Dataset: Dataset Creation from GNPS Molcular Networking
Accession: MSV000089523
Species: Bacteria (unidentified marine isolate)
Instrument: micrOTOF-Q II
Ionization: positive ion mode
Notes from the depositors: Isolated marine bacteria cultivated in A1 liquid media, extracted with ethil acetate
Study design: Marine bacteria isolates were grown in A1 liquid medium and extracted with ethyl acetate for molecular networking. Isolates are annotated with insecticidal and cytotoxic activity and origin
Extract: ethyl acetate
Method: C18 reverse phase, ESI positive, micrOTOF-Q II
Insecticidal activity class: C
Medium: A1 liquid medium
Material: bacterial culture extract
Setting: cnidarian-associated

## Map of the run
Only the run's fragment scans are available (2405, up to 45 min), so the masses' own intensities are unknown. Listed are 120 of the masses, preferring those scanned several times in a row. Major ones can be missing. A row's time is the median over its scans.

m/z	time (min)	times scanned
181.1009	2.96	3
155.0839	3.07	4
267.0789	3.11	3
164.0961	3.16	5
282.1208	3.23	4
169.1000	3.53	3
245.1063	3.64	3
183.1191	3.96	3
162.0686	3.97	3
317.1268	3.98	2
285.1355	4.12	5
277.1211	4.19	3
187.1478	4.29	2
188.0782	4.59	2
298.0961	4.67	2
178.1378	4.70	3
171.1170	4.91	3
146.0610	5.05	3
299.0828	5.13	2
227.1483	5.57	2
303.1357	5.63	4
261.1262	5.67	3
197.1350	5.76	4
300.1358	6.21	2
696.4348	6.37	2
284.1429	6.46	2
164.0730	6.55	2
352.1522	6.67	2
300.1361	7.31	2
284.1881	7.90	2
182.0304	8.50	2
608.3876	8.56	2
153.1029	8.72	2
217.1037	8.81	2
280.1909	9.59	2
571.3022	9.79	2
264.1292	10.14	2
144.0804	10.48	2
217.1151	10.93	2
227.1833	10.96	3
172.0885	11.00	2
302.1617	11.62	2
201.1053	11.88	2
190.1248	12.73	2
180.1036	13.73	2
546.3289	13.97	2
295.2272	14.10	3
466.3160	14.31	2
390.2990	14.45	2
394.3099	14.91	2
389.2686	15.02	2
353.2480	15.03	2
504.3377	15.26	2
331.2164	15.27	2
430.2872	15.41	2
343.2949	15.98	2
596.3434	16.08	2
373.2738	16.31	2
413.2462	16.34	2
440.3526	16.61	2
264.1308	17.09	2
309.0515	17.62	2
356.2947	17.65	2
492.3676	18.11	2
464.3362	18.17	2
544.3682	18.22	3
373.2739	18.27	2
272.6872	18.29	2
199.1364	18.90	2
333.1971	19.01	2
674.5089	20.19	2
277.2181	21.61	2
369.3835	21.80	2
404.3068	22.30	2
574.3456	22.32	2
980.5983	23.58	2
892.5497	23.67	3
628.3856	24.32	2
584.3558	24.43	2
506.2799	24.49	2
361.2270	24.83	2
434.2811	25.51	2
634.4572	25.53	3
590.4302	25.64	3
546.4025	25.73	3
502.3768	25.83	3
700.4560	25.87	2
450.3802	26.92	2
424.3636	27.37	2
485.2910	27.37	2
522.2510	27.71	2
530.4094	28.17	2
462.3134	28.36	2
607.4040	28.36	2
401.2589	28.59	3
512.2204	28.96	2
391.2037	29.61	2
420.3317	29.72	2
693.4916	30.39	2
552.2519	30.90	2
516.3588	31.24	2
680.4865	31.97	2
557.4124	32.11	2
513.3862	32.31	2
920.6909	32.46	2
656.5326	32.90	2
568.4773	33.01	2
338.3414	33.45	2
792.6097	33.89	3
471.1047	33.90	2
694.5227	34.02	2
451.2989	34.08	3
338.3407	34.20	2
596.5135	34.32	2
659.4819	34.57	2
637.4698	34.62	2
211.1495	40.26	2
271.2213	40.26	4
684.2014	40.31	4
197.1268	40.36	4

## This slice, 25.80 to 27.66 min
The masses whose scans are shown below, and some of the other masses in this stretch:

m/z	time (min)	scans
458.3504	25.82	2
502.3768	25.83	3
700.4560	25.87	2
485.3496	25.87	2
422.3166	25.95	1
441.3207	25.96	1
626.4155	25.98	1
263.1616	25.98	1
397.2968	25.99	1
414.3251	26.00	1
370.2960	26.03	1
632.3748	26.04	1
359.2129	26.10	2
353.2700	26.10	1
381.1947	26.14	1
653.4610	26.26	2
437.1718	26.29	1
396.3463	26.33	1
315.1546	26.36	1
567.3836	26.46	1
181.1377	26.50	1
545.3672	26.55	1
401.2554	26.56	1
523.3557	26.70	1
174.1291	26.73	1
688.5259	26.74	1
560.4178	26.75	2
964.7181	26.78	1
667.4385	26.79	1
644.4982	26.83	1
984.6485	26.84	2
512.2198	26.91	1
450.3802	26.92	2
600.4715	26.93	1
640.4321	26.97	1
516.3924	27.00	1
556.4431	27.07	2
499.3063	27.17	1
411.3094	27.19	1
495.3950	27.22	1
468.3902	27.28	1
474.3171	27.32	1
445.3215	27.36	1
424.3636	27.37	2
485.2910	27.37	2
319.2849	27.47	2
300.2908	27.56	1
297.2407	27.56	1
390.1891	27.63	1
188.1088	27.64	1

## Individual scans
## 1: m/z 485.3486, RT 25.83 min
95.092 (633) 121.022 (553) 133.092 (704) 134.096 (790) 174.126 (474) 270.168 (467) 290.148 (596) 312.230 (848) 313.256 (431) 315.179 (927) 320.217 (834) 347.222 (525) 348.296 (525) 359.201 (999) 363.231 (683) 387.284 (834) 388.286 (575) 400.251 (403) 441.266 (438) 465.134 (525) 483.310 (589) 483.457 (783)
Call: Ion formula C27H49O7+; adduct and structure open. This ion alone may not settle the call. Some main peaks are unassigned, so the spectrum may be mixed.

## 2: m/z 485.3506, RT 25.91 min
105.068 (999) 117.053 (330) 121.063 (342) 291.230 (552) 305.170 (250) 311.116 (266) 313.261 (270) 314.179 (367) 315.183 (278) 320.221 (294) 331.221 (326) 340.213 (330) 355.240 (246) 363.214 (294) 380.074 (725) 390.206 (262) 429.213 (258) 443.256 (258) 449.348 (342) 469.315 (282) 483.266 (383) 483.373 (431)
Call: Ion formula probably C27H49O7+. This ion alone may not settle the call. Some main peaks are unassigned, so the spectrum may be mixed.

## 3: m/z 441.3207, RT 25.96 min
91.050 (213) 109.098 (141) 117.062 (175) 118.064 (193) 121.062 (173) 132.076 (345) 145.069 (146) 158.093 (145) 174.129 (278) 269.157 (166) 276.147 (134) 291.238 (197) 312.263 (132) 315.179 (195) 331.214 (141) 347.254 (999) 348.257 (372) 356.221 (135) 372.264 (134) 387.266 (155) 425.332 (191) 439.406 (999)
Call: Ion formula probably C25H45O6+. This ion alone may not settle the call.

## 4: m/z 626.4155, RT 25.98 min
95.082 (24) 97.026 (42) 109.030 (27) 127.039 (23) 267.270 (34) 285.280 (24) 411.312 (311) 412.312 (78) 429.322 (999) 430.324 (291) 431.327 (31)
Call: Ion formula probably C30H60NO12+. Confidence 0.59.

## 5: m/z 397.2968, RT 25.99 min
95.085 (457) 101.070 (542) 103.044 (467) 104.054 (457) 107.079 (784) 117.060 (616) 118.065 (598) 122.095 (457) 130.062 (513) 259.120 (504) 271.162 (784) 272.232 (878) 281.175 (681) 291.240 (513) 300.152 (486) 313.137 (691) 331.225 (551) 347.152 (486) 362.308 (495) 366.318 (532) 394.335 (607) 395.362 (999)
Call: Ion formula probably C23H41O5+. This ion alone may not settle the call.

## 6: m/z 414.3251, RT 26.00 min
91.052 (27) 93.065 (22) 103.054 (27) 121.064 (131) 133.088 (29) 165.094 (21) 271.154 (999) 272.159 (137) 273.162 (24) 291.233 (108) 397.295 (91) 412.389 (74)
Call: C23H44NO5+; most likely C23H40O5 as [M+NH4]+. No structure assigned. Confidence 0.92.
Fragment ions: 397.295 = C23H41O5+ (loss of NH3); 271.154 = C14H23O5+; 121.064 = C8H9O+
Structure candidates for C23H40O5 [M+NH4]+, most likely first: CCCCCCC(C)(C)c1ccc(OCCOCCOCCOCCO)cc1: 49%; nonoxynol 4, CCCCCCCCCc1ccc(OCCOCCOCCOCCO)cc1: 11%; something else: 40%

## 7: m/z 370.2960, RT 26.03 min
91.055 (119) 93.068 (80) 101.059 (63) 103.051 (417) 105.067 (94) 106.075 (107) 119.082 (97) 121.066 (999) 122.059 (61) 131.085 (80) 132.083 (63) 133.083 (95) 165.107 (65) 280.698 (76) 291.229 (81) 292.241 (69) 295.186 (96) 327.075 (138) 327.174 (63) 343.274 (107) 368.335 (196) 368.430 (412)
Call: Ion formula probably C21H40NO4+.

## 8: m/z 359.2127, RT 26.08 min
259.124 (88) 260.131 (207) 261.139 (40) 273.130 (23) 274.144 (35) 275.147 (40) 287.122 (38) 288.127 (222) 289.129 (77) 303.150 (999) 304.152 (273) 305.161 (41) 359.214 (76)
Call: Ion formula C24H27N2O+; adduct and structure open. Confidence 0.99.
Fragment ions: 359.214 = precursor; 305.161 = C20H21N2O+ (loss of C4H6); 303.150 = C20H19N2O+ (loss of C4H8); 259.124 = C18H15N2+

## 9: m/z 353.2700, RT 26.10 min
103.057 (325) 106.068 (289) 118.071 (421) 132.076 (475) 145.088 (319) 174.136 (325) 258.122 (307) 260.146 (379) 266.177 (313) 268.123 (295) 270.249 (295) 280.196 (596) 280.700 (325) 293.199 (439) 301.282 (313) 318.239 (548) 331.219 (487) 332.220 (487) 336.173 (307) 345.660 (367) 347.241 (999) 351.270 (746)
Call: Ion formula probably C21H37O4+. This ion alone may not settle the call. Some main peaks are unassigned, so the spectrum may be mixed.

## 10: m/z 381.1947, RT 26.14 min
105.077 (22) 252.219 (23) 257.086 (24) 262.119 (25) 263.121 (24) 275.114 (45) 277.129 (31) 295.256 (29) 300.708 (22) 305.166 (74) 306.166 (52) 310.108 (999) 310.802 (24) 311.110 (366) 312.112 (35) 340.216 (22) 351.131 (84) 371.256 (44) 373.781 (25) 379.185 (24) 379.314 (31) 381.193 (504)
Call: Ion formula C24H26N2NaO+; adduct and structure open. This ion alone may not settle the call. Confidence 0.97.
Fragment ions: 381.193 = precursor; 305.166 = C20H21N2O+ (loss of C4H5Na)

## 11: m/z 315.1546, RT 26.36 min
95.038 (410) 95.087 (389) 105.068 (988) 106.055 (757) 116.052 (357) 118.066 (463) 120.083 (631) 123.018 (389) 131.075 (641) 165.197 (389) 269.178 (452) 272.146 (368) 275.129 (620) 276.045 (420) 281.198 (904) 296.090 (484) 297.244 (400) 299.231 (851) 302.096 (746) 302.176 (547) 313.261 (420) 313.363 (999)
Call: Ion formula probably C17H24NaO4+. This ion alone may not settle the call. Some main peaks are unassigned, so the spectrum may be mixed.

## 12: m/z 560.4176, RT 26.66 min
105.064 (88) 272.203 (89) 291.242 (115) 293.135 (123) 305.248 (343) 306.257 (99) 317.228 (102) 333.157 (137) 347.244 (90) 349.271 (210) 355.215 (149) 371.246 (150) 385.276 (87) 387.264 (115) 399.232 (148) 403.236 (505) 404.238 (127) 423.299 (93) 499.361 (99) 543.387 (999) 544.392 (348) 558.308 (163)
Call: C30H58NO8+; most likely C30H54O8 as [M+NH4]+. No structure assigned. This scan alone may not settle the call. Confidence 0.81.
Fragment ions: 543.387 = C30H55O8+ (loss of NH3); 499.361 = C28H51O7+ (loss of C2H7NO); 347.244 = C18H35O6+; 333.157 = C15H25O8+; 317.228 = C17H33O5+; 305.248 = C20H33O2+; 293.135 = C16H21O5+

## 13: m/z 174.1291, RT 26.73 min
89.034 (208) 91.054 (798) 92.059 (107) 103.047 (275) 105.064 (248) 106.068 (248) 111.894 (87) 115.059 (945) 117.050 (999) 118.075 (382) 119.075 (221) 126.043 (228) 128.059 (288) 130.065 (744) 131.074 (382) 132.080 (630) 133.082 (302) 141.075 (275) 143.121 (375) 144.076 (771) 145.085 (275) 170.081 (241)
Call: Ion formula probably C12H16N+. Some main peaks are unassigned, so the spectrum may be mixed.

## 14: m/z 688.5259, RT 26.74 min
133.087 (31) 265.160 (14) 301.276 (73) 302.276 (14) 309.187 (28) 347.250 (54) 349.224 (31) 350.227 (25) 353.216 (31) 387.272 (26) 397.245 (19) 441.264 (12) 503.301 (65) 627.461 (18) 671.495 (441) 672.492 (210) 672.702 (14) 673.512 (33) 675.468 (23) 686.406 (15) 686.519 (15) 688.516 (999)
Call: Ion formula probably C34H74NO12+. This scan alone may not settle the call. Confidence 0.76.
Fragment ions: 688.516 = precursor; 672.492 = C33H70NO12+ (loss of CH4); 671.495 = C34H71O12+ (loss of NH3); 627.461 = C32H67O11+ (loss of C2H7NO); 503.301 = C22H47O12+; 353.216 = C16H33O8+

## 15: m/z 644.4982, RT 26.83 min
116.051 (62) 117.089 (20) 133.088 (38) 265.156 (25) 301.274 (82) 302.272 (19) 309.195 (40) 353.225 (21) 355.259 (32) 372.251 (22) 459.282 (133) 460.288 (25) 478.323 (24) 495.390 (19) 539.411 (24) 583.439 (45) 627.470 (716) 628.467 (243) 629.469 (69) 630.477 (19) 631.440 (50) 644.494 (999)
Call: Ion formula probably C32H70NO11+. Confidence 0.78.
Fragment ions: 644.494 = precursor; 628.467 = C31H66NO11+ (loss of CH4); 627.470 = C32H67O11+ (loss of NH3); 583.439 = C30H63O10+ (loss of C2H7NO); 459.282 = C20H43O11+; 301.274 = C18H37O3+

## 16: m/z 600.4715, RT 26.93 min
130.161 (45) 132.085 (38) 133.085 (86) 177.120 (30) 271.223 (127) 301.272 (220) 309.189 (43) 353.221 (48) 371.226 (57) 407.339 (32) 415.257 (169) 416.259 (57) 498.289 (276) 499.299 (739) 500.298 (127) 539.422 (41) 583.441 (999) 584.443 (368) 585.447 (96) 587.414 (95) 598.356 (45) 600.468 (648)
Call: Ion formula probably C30H66NO10+. This scan alone may not settle the call.

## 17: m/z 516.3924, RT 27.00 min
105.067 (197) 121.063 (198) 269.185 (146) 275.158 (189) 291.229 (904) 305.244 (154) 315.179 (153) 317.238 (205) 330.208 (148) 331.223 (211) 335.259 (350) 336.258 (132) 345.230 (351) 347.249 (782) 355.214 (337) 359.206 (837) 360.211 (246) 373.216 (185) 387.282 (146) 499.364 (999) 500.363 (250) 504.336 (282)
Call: C28H54NO7+; most likely C28H50O7 as [M+NH4]+. No structure assigned.

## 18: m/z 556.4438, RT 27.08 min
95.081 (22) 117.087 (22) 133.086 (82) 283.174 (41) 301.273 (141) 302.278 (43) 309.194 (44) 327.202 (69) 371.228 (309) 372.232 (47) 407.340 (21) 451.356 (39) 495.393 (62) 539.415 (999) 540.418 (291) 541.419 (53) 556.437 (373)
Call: Tentatively Octaethylene glycol monododecyl ether, CCCCCCCCCCCCOCCOCCOCCOCCOCCOCCOCCOCCO or a related isomer (C28H58O9, [M+NH4]+). Confidence 0.69. Class: Organooxygen compounds.
Fragment ions: 556.437 = precursor; 539.415 = C28H59O9+ (loss of NH3); 495.393 = C26H55O8+ (loss of C2H7NO); 371.228 = C16H35O9+; 327.202 = C14H31O8+; 301.273 = C18H37O3+; 283.174 = C12H27O7+; 133.086 = C6H13O3+

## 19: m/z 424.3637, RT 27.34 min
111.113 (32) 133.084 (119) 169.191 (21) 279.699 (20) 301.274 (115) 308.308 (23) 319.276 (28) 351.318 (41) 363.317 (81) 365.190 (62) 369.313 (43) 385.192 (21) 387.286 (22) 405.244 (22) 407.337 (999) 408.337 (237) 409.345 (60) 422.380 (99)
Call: Tentatively Laureth-5, CCCCCCCCCCCCOCCOCCOCCOCCOCCO or a related isomer (C22H46O6, [M+NH4]+). Confidence 0.64. Class: Organooxygen compounds.
Fragment ions: 407.337 = C22H47O6+ (loss of NH3)

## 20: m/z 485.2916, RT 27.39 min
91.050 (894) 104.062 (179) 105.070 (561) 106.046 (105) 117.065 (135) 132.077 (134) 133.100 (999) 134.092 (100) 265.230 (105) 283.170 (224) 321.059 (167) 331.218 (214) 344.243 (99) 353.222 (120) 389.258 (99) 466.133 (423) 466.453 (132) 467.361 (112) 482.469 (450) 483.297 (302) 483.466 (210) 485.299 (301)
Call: Tentatively CCCc1ccc(C2OC(C(O)CO)C3OC(c4ccc(CCC)cc4)OC(CCC)C3O2)cc1 (C29H40O6, [M+H]+).

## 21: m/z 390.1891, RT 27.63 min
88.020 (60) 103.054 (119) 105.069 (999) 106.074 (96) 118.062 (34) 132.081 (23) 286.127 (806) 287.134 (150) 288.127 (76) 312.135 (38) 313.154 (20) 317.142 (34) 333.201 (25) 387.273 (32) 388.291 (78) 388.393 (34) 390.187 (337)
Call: Ion formula probably C25H28NOS+. Confidence 0.61.
Fragment ions: 390.187 = precursor; 286.127 = C17H20NOS+; 105.069 = C8H9+; 103.054 = C8H7+; 88.020 = C3H6NS+

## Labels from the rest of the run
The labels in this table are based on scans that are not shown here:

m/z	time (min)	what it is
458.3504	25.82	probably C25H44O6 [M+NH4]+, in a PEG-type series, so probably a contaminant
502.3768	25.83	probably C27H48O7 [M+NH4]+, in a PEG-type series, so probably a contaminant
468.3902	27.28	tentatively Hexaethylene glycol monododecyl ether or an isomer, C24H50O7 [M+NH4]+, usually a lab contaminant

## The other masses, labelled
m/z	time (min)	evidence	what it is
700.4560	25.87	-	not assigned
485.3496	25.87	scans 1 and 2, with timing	probably [M+H]+ of the molecule that gives 502.3768 (C27H48O7), in a PEG-type series, so probably a contaminant
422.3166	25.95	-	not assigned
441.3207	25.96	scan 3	tentatively C25H45O6+
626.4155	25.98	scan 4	tentatively C30H60NO12+
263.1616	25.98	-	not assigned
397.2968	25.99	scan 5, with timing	probably [M+H]+ of the molecule that gives 414.3251 (C23H40O5)
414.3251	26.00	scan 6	probably C23H40O5 [M+NH4]+
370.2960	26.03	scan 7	tentatively C21H40NO4+
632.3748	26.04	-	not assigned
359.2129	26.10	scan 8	C24H27N2O+
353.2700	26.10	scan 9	tentatively C21H37O4+ (the spectrum may be mixed)
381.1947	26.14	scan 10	probably C24H26N2NaO+
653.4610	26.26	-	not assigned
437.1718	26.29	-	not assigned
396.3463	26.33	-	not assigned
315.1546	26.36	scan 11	tentatively C17H24NaO4+ (the spectrum may be mixed)
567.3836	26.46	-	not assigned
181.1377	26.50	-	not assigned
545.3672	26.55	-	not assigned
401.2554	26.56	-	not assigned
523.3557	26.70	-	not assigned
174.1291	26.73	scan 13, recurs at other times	tentatively C12H16N+ (the spectrum may be mixed) (perhaps background, or a peak's tail)
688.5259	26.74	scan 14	tentatively C34H74NO12+, in a PEG-type series, so probably a contaminant
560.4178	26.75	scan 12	probably C30H54O8 [M+NH4]+
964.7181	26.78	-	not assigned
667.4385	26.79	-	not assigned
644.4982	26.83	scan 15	tentatively C32H70NO11+, in a PEG-type series, so probably a contaminant
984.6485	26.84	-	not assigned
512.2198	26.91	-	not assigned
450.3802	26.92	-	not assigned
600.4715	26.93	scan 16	tentatively C30H66NO10+, in a PEG-type series, so probably a contaminant
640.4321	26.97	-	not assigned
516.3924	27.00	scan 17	probably C28H50O7 [M+NH4]+
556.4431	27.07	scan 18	tentatively Octaethylene glycol monododecyl ether or an isomer, C28H58O9 [M+NH4]+, usually a lab contaminant
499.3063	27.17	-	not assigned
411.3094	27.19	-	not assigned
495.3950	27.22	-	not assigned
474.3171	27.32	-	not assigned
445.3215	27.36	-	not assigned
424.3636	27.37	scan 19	tentatively Laureth-5 or an isomer, C22H46O6 [M+NH4]+, usually a lab contaminant
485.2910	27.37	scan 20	tentatively CCCc1ccc(C2OC(C(O)CO)C3OC(c4ccc(CCC)cc4)OC(CCC)C3O2)cc1, C29H40O6 [M+H]+
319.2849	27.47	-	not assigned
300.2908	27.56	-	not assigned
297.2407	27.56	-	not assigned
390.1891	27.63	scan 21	tentatively C25H28NOS+
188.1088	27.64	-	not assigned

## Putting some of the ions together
- At 25.83 min, 2 masses probably come from one molecule, C27H48O7, in a PEG-type series, so probably a contaminant: 502.3768 [M+NH4]+ and 485.3496 [M+H]+.
- At 26.00 min, 2 masses probably come from one molecule, C23H40O5: 414.3251 [M+NH4]+ and 397.2968 [M+H]+.